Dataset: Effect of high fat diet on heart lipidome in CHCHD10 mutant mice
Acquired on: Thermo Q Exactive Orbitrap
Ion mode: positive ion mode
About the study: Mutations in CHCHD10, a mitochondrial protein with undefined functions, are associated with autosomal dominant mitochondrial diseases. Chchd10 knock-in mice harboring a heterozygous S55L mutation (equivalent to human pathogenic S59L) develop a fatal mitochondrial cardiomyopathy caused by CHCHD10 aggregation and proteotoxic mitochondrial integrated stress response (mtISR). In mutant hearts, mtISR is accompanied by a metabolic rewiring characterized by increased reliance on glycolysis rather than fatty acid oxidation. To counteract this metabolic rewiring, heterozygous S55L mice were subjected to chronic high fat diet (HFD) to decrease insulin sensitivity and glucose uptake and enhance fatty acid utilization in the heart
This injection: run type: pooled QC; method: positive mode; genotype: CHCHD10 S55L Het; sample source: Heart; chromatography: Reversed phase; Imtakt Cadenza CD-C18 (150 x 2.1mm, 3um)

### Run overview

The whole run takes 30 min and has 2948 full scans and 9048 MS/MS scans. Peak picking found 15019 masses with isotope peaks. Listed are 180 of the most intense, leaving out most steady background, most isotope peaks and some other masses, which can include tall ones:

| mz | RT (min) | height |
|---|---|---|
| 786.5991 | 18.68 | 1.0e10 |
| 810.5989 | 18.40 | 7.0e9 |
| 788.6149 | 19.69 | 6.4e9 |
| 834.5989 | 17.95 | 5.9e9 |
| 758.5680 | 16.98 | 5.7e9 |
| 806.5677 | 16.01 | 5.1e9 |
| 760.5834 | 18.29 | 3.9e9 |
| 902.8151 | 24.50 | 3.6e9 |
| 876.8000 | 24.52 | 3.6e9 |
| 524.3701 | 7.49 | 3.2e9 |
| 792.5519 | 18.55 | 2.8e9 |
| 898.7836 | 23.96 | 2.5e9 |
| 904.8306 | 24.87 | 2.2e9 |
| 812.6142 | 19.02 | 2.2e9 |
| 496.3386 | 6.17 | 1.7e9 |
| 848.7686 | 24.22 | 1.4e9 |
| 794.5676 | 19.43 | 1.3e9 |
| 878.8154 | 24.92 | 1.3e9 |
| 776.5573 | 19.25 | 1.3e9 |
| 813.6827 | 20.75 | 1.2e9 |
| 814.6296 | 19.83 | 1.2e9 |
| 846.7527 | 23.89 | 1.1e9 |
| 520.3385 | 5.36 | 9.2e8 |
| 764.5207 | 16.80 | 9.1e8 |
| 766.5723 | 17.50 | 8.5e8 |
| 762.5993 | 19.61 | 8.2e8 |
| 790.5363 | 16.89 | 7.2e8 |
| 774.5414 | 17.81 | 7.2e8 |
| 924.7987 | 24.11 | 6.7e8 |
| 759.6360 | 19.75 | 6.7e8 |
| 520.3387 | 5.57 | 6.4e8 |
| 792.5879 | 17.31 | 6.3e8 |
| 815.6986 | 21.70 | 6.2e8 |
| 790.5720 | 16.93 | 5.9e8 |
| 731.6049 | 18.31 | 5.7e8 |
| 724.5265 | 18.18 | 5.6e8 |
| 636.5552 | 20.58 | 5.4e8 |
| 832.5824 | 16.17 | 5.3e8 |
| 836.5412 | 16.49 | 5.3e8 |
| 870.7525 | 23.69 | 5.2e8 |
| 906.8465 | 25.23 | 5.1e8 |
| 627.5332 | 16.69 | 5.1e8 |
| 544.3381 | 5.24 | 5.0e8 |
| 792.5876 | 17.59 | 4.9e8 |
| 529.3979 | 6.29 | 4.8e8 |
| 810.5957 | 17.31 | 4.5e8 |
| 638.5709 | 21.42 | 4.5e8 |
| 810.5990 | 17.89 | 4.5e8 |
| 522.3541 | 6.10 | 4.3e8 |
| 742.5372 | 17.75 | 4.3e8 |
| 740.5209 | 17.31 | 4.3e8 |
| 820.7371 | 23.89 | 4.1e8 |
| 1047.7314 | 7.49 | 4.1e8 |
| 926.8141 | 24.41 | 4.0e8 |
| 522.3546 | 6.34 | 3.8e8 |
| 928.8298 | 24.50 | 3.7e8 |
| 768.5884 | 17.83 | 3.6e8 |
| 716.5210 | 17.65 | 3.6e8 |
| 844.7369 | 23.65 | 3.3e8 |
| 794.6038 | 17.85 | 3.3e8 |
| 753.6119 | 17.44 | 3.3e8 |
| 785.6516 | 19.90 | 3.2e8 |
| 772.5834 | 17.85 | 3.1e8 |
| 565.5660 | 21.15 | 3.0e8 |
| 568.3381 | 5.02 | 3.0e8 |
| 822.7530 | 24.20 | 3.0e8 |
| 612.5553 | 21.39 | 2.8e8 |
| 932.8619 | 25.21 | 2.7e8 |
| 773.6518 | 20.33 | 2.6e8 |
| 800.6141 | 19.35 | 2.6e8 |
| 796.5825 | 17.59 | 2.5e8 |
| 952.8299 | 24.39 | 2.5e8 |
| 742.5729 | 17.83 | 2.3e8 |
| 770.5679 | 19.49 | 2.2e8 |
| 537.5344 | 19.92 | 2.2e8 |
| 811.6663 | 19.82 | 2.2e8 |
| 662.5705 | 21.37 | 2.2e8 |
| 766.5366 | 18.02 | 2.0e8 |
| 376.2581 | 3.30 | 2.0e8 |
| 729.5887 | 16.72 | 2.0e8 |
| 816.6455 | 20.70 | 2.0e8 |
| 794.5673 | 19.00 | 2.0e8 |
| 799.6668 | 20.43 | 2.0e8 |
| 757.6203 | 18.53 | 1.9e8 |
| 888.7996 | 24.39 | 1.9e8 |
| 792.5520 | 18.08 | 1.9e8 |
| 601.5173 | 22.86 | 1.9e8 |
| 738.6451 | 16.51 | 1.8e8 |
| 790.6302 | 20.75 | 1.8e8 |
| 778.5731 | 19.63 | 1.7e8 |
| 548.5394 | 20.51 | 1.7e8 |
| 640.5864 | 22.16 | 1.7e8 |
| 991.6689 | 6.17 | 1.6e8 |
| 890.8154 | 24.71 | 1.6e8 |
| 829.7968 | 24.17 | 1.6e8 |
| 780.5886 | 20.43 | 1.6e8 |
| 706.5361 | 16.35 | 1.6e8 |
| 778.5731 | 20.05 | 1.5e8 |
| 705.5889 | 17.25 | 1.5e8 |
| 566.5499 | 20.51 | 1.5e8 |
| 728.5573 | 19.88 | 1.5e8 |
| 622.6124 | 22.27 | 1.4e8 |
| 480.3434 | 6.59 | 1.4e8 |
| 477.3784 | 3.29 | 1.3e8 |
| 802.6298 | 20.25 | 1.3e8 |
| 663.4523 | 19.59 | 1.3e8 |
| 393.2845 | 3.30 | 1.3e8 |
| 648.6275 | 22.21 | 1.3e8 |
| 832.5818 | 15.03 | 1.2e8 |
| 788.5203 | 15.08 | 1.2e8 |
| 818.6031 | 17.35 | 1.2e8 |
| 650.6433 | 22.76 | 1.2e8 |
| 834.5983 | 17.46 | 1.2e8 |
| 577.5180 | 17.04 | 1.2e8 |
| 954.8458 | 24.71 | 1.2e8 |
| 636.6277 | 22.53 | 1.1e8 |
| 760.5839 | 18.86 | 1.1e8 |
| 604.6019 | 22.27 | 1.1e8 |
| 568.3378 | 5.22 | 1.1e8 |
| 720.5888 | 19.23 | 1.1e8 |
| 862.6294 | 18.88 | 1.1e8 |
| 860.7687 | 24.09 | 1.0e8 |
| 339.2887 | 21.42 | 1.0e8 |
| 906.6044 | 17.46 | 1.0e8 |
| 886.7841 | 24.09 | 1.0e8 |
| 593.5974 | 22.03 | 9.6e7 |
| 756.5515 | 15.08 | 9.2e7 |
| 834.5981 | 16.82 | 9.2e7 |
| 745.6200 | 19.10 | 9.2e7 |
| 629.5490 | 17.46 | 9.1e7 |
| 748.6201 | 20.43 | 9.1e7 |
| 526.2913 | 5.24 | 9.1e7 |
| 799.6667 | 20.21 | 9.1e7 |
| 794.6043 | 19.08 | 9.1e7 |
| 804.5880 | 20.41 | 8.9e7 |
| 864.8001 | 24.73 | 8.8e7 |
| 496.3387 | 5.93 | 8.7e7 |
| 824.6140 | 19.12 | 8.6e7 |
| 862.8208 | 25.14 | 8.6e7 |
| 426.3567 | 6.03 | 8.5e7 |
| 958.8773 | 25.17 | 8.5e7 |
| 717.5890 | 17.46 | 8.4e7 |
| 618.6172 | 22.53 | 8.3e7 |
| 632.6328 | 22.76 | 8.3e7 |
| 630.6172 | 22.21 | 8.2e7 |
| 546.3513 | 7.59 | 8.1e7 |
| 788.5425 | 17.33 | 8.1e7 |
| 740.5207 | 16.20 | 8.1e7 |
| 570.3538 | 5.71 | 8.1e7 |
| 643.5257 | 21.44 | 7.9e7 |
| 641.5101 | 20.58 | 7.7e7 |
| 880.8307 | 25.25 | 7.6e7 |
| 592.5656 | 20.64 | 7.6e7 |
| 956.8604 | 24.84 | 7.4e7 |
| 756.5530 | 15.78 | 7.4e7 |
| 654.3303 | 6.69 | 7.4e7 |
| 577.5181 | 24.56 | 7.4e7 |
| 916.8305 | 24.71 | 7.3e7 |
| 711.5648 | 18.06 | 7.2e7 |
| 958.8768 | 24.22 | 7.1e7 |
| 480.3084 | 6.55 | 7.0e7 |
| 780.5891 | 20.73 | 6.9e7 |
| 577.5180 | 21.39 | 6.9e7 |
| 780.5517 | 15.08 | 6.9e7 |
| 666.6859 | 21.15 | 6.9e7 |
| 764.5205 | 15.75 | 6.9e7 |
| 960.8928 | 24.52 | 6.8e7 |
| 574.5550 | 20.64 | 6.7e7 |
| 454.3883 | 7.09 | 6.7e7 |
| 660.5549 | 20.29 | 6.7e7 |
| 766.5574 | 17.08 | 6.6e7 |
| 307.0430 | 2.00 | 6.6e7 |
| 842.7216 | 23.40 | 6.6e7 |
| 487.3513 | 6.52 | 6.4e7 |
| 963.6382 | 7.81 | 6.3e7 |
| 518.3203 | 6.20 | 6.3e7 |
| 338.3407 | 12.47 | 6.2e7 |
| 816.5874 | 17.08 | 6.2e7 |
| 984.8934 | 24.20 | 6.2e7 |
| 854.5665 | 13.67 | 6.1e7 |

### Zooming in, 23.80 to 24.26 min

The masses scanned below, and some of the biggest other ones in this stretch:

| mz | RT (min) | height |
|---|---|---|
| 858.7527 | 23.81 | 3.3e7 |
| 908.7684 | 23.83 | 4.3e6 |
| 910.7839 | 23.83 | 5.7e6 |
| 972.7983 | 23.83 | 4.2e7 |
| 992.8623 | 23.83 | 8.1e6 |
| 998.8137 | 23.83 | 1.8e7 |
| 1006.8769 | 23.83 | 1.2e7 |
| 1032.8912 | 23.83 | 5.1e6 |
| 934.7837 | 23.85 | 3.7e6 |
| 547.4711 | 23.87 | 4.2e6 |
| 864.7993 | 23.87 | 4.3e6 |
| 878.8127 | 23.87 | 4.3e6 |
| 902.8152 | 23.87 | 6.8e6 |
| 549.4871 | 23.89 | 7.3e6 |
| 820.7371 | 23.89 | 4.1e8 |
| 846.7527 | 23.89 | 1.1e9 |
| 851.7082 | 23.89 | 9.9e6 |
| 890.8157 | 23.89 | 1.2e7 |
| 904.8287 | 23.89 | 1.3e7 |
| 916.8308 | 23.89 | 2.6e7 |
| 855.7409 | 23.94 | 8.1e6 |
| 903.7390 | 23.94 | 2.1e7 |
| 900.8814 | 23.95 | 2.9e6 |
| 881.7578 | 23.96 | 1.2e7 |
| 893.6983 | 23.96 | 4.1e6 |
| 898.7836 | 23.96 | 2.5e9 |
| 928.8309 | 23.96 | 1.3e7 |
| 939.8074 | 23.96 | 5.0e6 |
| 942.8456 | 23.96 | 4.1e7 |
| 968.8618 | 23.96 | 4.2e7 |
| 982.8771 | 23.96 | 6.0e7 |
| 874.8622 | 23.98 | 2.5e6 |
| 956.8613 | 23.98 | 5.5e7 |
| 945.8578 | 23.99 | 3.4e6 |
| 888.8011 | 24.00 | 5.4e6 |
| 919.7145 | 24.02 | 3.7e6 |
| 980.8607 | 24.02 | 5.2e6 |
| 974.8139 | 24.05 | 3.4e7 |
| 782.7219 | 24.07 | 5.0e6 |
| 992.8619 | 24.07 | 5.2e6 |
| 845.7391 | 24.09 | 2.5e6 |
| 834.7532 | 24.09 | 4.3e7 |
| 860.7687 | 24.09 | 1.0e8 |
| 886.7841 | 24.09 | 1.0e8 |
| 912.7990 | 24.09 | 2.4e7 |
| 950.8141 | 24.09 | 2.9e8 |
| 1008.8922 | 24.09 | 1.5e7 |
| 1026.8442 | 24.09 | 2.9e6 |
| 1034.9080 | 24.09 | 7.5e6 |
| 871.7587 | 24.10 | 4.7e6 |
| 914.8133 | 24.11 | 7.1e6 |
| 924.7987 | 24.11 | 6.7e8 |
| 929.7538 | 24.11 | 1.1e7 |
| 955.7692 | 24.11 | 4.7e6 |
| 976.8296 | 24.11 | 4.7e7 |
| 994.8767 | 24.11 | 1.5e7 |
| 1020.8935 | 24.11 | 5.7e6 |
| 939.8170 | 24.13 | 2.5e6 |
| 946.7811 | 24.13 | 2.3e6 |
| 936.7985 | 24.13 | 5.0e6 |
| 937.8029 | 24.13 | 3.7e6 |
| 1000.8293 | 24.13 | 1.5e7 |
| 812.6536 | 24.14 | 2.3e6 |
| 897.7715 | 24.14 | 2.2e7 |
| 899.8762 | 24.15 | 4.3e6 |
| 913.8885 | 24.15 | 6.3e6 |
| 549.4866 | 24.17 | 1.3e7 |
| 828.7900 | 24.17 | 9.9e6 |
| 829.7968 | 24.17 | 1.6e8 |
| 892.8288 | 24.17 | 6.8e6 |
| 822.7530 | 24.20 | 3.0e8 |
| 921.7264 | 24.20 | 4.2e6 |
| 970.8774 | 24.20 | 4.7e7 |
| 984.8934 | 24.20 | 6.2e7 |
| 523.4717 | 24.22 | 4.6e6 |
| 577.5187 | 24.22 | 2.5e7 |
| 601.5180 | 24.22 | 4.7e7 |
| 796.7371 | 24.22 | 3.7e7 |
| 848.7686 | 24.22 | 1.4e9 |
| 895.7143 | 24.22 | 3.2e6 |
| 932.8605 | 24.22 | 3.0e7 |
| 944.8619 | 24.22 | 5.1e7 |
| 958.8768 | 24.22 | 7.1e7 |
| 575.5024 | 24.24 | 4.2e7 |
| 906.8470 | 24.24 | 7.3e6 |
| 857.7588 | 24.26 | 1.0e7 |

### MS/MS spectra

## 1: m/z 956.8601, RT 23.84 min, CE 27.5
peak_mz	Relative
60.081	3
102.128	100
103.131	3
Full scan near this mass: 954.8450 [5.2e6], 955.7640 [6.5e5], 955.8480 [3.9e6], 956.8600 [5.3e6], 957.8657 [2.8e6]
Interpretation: Tentative composition C61H114NO6+. A better scan would help confirm this. Estimated probability 0.85.

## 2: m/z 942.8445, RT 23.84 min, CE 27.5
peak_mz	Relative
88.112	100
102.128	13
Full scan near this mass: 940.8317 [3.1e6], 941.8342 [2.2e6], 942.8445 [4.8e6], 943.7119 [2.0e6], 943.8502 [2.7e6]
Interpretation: Tentative composition C60H112NO6+. A better scan would help confirm this. Estimated probability 0.80.

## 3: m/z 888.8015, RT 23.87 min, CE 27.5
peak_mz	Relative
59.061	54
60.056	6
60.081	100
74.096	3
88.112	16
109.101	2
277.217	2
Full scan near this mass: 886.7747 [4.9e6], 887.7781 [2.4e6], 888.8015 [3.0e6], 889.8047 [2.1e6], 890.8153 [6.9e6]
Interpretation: Tentative composition C56H106NO6+. A better scan would help confirm this. Estimated probability 0.82.

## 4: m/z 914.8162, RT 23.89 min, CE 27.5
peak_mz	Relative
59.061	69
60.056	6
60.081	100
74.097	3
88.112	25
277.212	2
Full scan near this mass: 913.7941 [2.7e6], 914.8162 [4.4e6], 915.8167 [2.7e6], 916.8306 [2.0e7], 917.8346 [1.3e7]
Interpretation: Tentative composition C58H108NO6+. A better scan would help confirm this. Estimated probability 0.79.

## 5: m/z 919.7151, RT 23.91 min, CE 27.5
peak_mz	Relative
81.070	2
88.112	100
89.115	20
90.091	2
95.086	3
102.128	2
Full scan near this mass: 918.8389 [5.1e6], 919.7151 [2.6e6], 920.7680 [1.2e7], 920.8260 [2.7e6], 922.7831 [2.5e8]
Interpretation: Tentative composition C57H100KO6+. This ion alone may not settle the call. Some main peaks are unassigned, so the spectrum may be mixed.

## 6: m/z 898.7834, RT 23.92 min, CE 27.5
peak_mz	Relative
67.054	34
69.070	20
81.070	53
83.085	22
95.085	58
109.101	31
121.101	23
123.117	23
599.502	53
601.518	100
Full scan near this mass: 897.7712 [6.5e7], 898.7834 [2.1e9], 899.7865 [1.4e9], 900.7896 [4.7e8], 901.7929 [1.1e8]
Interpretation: Elutes with scan 5, and together they fit one molecule, C57H100O6, as [M+K]+ there and [M+NH4]+ here. [M+NH4]+ of TG 54:5, C57H100O6 (rule-based lipid annotation).

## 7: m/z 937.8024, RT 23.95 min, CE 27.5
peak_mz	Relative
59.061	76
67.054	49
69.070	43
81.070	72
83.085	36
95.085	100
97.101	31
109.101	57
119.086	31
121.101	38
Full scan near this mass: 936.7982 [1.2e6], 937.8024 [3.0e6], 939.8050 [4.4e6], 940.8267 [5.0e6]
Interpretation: Tentative composition C60H106NO6+.

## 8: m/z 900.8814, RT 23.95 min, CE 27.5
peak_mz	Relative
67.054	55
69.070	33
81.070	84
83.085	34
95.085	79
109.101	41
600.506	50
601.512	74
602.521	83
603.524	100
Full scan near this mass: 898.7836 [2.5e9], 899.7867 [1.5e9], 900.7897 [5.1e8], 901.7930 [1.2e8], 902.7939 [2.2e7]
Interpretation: Low-mass fragments fit 109.101 C8H13+, 95.085 C7H11+, 83.085 C6H11+, 81.070 C6H9+, 67.054 C5H7+. Formula: undetermined. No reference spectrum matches. The spectrum may be mixed.

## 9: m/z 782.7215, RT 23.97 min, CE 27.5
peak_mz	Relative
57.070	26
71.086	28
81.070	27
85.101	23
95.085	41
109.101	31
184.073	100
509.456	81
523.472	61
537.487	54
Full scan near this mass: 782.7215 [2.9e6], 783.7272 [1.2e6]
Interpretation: Level 3: TG 45:0 | C48H92O6 | [M+NH4]+.

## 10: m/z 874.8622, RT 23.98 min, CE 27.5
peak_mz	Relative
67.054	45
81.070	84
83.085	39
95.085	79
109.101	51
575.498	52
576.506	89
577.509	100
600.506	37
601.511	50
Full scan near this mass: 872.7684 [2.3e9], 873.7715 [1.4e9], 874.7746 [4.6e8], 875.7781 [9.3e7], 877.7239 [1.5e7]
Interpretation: Low-mass fragments fit 109.101 C8H13+, 95.085 C7H11+, 83.085 C6H11+, 81.070 C6H9+, 67.054 C5H7+. Formula: undetermined. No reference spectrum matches. The spectrum may be mixed.

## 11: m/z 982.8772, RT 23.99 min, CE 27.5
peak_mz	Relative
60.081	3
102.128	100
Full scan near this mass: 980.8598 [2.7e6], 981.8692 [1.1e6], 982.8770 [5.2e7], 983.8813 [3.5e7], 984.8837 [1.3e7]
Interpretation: Tentative composition C63H116NO6+. Estimated probability 0.84. Likely class: Glycerolipids. A better scan would help confirm this.

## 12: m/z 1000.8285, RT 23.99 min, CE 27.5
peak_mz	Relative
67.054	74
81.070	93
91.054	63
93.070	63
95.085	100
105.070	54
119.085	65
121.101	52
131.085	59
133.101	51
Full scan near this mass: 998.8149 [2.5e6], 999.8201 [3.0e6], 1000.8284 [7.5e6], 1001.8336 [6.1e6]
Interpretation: Ion formula C65H110NO6+; adduct and structure open. Estimated probability 0.98.

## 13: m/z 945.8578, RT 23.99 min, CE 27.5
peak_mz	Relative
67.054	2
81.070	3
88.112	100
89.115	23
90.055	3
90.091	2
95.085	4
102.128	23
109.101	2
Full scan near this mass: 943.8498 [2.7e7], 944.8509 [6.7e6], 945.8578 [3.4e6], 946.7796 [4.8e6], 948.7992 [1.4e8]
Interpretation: Tentative composition C59H113N2O6+. This ion alone may not settle the call. Estimated probability 0.78.

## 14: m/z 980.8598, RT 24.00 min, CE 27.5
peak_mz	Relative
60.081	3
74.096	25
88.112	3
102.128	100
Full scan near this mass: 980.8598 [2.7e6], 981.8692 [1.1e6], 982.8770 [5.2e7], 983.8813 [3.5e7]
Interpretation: Tentative composition C63H114NO6+. Estimated probability 0.81.

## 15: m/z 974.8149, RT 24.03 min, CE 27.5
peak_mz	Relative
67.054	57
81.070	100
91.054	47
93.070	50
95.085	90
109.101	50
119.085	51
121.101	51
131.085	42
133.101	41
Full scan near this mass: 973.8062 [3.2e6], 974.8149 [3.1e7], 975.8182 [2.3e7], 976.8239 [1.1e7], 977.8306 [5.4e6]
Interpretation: Tentative composition C63H108NO6+.

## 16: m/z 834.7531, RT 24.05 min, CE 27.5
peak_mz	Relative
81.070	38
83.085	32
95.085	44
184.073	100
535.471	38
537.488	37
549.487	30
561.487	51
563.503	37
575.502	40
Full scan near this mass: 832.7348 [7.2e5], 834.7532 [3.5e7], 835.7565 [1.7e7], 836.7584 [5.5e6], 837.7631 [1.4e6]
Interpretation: [M+NH4]+ of TG 49:2, C52H96O6 (rule-based lipid annotation).

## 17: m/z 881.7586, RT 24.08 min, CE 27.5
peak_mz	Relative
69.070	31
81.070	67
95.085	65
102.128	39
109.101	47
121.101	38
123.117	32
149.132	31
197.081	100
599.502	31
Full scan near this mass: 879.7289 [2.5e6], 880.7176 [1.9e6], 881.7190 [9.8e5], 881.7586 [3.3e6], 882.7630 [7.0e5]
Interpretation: Appears at about the same time as scan 6, and the two masses fit one molecule, C57H100O6, as [M+NH4]+ there and [M+H]+ here. So this ion is probably C57H101O6+.

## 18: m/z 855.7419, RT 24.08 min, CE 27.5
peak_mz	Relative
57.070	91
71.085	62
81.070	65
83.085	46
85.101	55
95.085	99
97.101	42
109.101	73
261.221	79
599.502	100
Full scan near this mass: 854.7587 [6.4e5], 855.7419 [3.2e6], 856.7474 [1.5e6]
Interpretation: Tentative composition C55H99O6+.

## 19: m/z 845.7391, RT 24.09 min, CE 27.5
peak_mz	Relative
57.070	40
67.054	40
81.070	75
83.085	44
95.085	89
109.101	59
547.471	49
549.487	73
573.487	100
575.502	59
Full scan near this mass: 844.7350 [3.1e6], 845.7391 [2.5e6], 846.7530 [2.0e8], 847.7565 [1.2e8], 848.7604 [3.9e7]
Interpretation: Tentative composition C53H98NO6+.

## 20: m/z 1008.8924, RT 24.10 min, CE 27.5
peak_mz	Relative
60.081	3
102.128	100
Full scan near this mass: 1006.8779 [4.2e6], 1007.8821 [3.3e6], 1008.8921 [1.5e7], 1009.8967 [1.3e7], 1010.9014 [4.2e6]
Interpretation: Ion formula C65H118NO6+; adduct and structure open. Estimated probability 0.95. Likely class: Glycerolipids.

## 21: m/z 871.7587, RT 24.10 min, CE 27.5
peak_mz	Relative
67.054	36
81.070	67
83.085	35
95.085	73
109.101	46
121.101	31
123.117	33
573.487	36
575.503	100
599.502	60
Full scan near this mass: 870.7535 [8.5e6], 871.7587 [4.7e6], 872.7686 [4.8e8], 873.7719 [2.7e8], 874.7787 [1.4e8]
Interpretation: Tentative composition C55H100NO6+.

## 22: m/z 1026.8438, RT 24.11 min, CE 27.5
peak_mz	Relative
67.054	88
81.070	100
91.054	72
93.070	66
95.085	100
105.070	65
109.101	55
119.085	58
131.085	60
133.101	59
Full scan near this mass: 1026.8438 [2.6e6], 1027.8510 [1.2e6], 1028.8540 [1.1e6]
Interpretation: Low-mass fragments fit 95.085 C7H11+, 93.070 C7H9+, 91.054 C7H7+, 81.070 C6H9+, 67.054 C5H7+. Formula: undetermined. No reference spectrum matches.

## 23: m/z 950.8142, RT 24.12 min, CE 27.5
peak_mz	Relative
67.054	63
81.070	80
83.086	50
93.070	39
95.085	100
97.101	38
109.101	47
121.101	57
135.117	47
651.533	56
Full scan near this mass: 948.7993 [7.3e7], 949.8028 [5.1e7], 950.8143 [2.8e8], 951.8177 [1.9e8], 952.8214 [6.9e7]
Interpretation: Ion formula C61H108NO6+; adduct and structure open. Estimated probability 1.00.

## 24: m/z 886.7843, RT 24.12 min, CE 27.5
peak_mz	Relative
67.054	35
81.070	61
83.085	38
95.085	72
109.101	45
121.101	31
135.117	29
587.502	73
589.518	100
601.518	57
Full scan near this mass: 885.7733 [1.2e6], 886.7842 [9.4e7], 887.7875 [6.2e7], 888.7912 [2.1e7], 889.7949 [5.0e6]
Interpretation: Lipid: TG 53:4 (C56H100O6, [M+NH4]+).

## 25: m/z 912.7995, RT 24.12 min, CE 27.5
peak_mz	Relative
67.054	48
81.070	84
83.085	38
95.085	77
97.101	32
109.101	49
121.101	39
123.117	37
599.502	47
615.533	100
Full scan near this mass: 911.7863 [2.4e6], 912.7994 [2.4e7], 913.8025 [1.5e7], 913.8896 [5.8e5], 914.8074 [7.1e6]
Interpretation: Ion formula C58H106NO6+; adduct and structure open. Estimated probability 0.99.

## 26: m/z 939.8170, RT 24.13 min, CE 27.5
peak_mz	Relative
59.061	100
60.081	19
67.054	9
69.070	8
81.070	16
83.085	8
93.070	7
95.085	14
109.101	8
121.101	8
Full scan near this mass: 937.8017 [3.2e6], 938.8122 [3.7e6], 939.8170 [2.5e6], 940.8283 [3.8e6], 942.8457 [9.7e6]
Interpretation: Ion formula C60H108NO6+; adduct and structure open. What was isolated is the M+1 isotope of that ion.

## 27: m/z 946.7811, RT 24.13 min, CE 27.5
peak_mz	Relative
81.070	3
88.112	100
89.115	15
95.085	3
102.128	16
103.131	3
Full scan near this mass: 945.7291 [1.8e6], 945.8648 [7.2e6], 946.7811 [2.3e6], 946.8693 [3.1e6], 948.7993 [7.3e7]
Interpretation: Tentative composition C59H105NNaO6+. This ion alone may not settle the call. Estimated probability 0.75. The spectrum may be mixed.

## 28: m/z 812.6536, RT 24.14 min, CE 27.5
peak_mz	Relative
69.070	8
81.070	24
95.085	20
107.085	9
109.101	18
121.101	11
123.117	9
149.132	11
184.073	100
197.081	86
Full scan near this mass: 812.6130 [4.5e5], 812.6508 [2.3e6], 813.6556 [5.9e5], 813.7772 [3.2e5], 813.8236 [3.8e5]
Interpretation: The ion is best explained as C47H91NO7P+.

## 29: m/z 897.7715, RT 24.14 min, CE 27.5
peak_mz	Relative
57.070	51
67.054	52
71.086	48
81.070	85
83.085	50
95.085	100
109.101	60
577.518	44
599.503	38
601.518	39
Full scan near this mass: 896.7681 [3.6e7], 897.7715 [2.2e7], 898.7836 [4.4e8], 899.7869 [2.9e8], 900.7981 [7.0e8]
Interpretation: Tentative composition C57H102NO6+.

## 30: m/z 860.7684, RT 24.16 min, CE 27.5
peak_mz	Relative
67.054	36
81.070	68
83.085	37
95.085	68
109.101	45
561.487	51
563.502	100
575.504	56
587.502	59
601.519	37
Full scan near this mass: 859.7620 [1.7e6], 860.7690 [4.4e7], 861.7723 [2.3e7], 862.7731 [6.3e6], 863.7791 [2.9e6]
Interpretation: Ion formula C54H102NO6+; adduct and structure open. Estimated probability 1.00. Likely class: Glycerolipids.

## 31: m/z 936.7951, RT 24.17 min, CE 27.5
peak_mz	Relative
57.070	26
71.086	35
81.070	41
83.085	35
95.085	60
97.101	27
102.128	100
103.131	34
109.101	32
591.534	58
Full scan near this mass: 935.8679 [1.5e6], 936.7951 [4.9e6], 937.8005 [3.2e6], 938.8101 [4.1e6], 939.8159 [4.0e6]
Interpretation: Ion formula C60H106NO6+; adduct and structure open. Estimated probability 0.99. Likely class: Glycerolipids.

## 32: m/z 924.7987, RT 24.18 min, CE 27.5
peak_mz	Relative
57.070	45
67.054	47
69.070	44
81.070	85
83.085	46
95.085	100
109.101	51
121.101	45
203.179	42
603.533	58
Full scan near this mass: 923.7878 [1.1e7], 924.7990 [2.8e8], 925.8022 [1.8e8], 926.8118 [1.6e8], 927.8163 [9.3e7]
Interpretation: [M+NH4]+ of TG 56:6, C59H102O6 (rule-based lipid annotation). Sum composition; the individual chains are not resolved.

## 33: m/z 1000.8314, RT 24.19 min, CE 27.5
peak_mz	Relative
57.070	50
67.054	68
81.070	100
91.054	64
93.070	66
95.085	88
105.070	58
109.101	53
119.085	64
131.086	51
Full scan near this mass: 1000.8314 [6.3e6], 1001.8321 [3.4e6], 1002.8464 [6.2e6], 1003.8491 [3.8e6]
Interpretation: Ion formula C65H110NO6+; adduct and structure open. Estimated probability 0.98. Likely class: Glycerolipids.

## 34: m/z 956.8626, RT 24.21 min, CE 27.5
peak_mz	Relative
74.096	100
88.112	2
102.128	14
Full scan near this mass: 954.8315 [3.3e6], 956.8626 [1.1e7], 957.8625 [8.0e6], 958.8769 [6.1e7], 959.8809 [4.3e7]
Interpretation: Ion formula C61H114NO6+; adduct and structure open. Estimated probability 0.99. Likely class: Glycerolipids.

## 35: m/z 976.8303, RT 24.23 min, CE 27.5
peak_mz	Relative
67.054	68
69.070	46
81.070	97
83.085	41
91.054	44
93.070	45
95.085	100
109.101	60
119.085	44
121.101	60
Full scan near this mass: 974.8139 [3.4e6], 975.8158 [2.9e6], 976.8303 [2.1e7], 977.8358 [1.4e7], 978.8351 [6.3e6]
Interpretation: Level 3: TG 60:8 | C63H106O6 | [M+NH4]+. Only the total of carbons and double bonds is known.

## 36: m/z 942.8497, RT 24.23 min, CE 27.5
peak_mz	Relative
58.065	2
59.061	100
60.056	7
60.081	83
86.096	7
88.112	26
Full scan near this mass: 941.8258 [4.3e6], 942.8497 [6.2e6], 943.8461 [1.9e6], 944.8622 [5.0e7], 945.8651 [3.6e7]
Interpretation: Tentative composition C60H112NO6+. A better scan would help confirm this. Estimated probability 0.82.

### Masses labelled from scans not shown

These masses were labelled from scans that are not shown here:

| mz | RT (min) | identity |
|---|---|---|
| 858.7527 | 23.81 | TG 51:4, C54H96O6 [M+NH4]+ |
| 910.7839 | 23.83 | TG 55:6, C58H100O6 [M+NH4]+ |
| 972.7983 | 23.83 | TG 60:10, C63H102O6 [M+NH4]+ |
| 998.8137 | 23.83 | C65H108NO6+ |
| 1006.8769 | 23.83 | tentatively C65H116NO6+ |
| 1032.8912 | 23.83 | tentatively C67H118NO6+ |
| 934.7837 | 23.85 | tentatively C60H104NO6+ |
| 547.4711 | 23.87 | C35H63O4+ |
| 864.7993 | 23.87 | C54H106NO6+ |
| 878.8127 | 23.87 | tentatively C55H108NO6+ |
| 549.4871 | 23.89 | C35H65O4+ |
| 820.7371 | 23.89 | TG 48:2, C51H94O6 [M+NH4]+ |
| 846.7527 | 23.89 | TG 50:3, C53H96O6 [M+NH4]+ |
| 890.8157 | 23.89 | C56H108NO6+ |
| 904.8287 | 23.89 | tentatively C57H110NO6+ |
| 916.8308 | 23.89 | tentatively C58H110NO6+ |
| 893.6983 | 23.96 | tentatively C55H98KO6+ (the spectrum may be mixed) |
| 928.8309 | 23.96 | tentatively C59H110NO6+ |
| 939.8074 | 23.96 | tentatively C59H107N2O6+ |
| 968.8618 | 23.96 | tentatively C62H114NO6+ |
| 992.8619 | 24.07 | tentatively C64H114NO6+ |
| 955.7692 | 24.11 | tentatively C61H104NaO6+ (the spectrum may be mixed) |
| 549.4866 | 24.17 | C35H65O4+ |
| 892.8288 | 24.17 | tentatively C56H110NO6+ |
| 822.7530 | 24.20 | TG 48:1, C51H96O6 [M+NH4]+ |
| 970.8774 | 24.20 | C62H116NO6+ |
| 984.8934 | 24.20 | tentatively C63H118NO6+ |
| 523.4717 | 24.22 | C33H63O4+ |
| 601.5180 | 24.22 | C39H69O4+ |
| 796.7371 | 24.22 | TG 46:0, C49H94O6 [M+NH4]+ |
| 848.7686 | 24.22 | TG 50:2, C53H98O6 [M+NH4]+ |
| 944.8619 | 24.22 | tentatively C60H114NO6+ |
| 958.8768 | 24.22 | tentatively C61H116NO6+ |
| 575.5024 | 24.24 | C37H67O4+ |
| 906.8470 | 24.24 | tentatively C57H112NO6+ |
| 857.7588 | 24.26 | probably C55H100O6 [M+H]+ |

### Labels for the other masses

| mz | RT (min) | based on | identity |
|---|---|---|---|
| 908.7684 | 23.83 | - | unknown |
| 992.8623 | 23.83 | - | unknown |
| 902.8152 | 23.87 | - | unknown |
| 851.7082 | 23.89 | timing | probably [M+Na]+ of the molecule that gives 846.7527 (TG 50:3) |
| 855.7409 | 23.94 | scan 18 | tentatively C55H99O6+ |
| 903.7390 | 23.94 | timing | probably [M+Na]+ of the molecule that gives 898.7836 (TG 54:5) |
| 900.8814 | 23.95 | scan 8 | unknown |
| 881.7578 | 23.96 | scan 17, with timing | probably [M+H]+ of the molecule that gives 898.7836 (TG 54:5) |
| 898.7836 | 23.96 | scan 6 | TG 54:5, C57H100O6 [M+NH4]+ |
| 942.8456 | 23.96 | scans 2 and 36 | tentatively C60H112NO6+ |
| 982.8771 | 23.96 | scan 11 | tentatively C63H116NO6+ |
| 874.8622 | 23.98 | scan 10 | unknown |
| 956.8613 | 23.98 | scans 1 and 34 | tentatively C61H114NO6+ |
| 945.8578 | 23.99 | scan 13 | tentatively C59H113N2O6+ |
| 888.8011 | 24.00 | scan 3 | tentatively C56H106NO6+ |
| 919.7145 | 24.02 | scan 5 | tentatively C57H100KO6+ (the spectrum may be mixed) |
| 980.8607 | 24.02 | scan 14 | tentatively C63H114NO6+ |
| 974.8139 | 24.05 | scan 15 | tentatively C63H108NO6+ |
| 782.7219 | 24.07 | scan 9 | TG 45:0, C48H92O6 [M+NH4]+ |
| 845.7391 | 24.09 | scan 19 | perhaps an isotope peak of C53H98NO6+ |
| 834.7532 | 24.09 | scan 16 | TG 49:2, C52H96O6 [M+NH4]+ |
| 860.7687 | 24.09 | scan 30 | C54H102NO6+ |
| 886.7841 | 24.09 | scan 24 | TG 53:4, C56H100O6 [M+NH4]+ |
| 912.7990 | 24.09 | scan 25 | C58H106NO6+ |
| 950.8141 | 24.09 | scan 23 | C61H108NO6+ |
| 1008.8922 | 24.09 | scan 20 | C65H118NO6+ |
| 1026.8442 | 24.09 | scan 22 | unknown |
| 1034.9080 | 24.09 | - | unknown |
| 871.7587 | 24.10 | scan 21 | perhaps an isotope peak of C55H100NO6+ |
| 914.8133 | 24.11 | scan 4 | tentatively C58H108NO6+ |
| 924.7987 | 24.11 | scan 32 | TG 56:6, C59H102O6 [M+NH4]+ |
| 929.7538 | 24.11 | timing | probably [M+Na]+ of the molecule that gives 924.7987 (TG 56:6) |
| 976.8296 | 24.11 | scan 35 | TG 60:8, C63H106O6 [M+NH4]+ |
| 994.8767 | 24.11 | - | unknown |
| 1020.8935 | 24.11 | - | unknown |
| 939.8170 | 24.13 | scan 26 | perhaps an isotope peak of C60H108NO6+ |
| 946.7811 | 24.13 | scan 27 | tentatively C59H105NNaO6+ (the spectrum may be mixed) |
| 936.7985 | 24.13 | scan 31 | C60H106NO6+ |
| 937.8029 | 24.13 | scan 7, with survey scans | probably an isotope peak of 936.7985 |
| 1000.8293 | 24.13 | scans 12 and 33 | C65H110NO6+ |
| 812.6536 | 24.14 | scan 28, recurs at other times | C47H91NO7P+ (perhaps background, or a peak's tail) |
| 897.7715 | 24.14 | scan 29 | perhaps an isotope peak of C57H102NO6+ |
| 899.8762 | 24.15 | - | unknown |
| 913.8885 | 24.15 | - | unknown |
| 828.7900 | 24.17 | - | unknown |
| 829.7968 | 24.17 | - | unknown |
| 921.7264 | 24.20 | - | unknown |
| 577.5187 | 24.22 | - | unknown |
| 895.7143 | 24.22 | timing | probably [M+K]+ of the molecule that gives 857.7588 (C55H100O6) |
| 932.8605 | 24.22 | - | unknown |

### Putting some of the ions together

- At 23.89 min, 2 masses probably come from one molecule, TG 50:3 (C53H96O6): 846.7527 [M+NH4]+ and 851.7082 [M+Na]+.
- At 23.96 min, 3 masses probably come from one molecule, TG 54:5 (C57H100O6): 898.7836 [M+NH4]+, 881.7578 [M+H]+ and 903.7390 [M+Na]+.
- At 24.11 min, 2 masses probably come from one molecule, TG 56:6 (C59H102O6): 924.7987 [M+NH4]+ and 929.7538 [M+Na]+.
- At 24.26 min, 2 masses probably come from one molecule, C55H100O6: 857.7588 [M+H]+ and 895.7143 [M+K]+.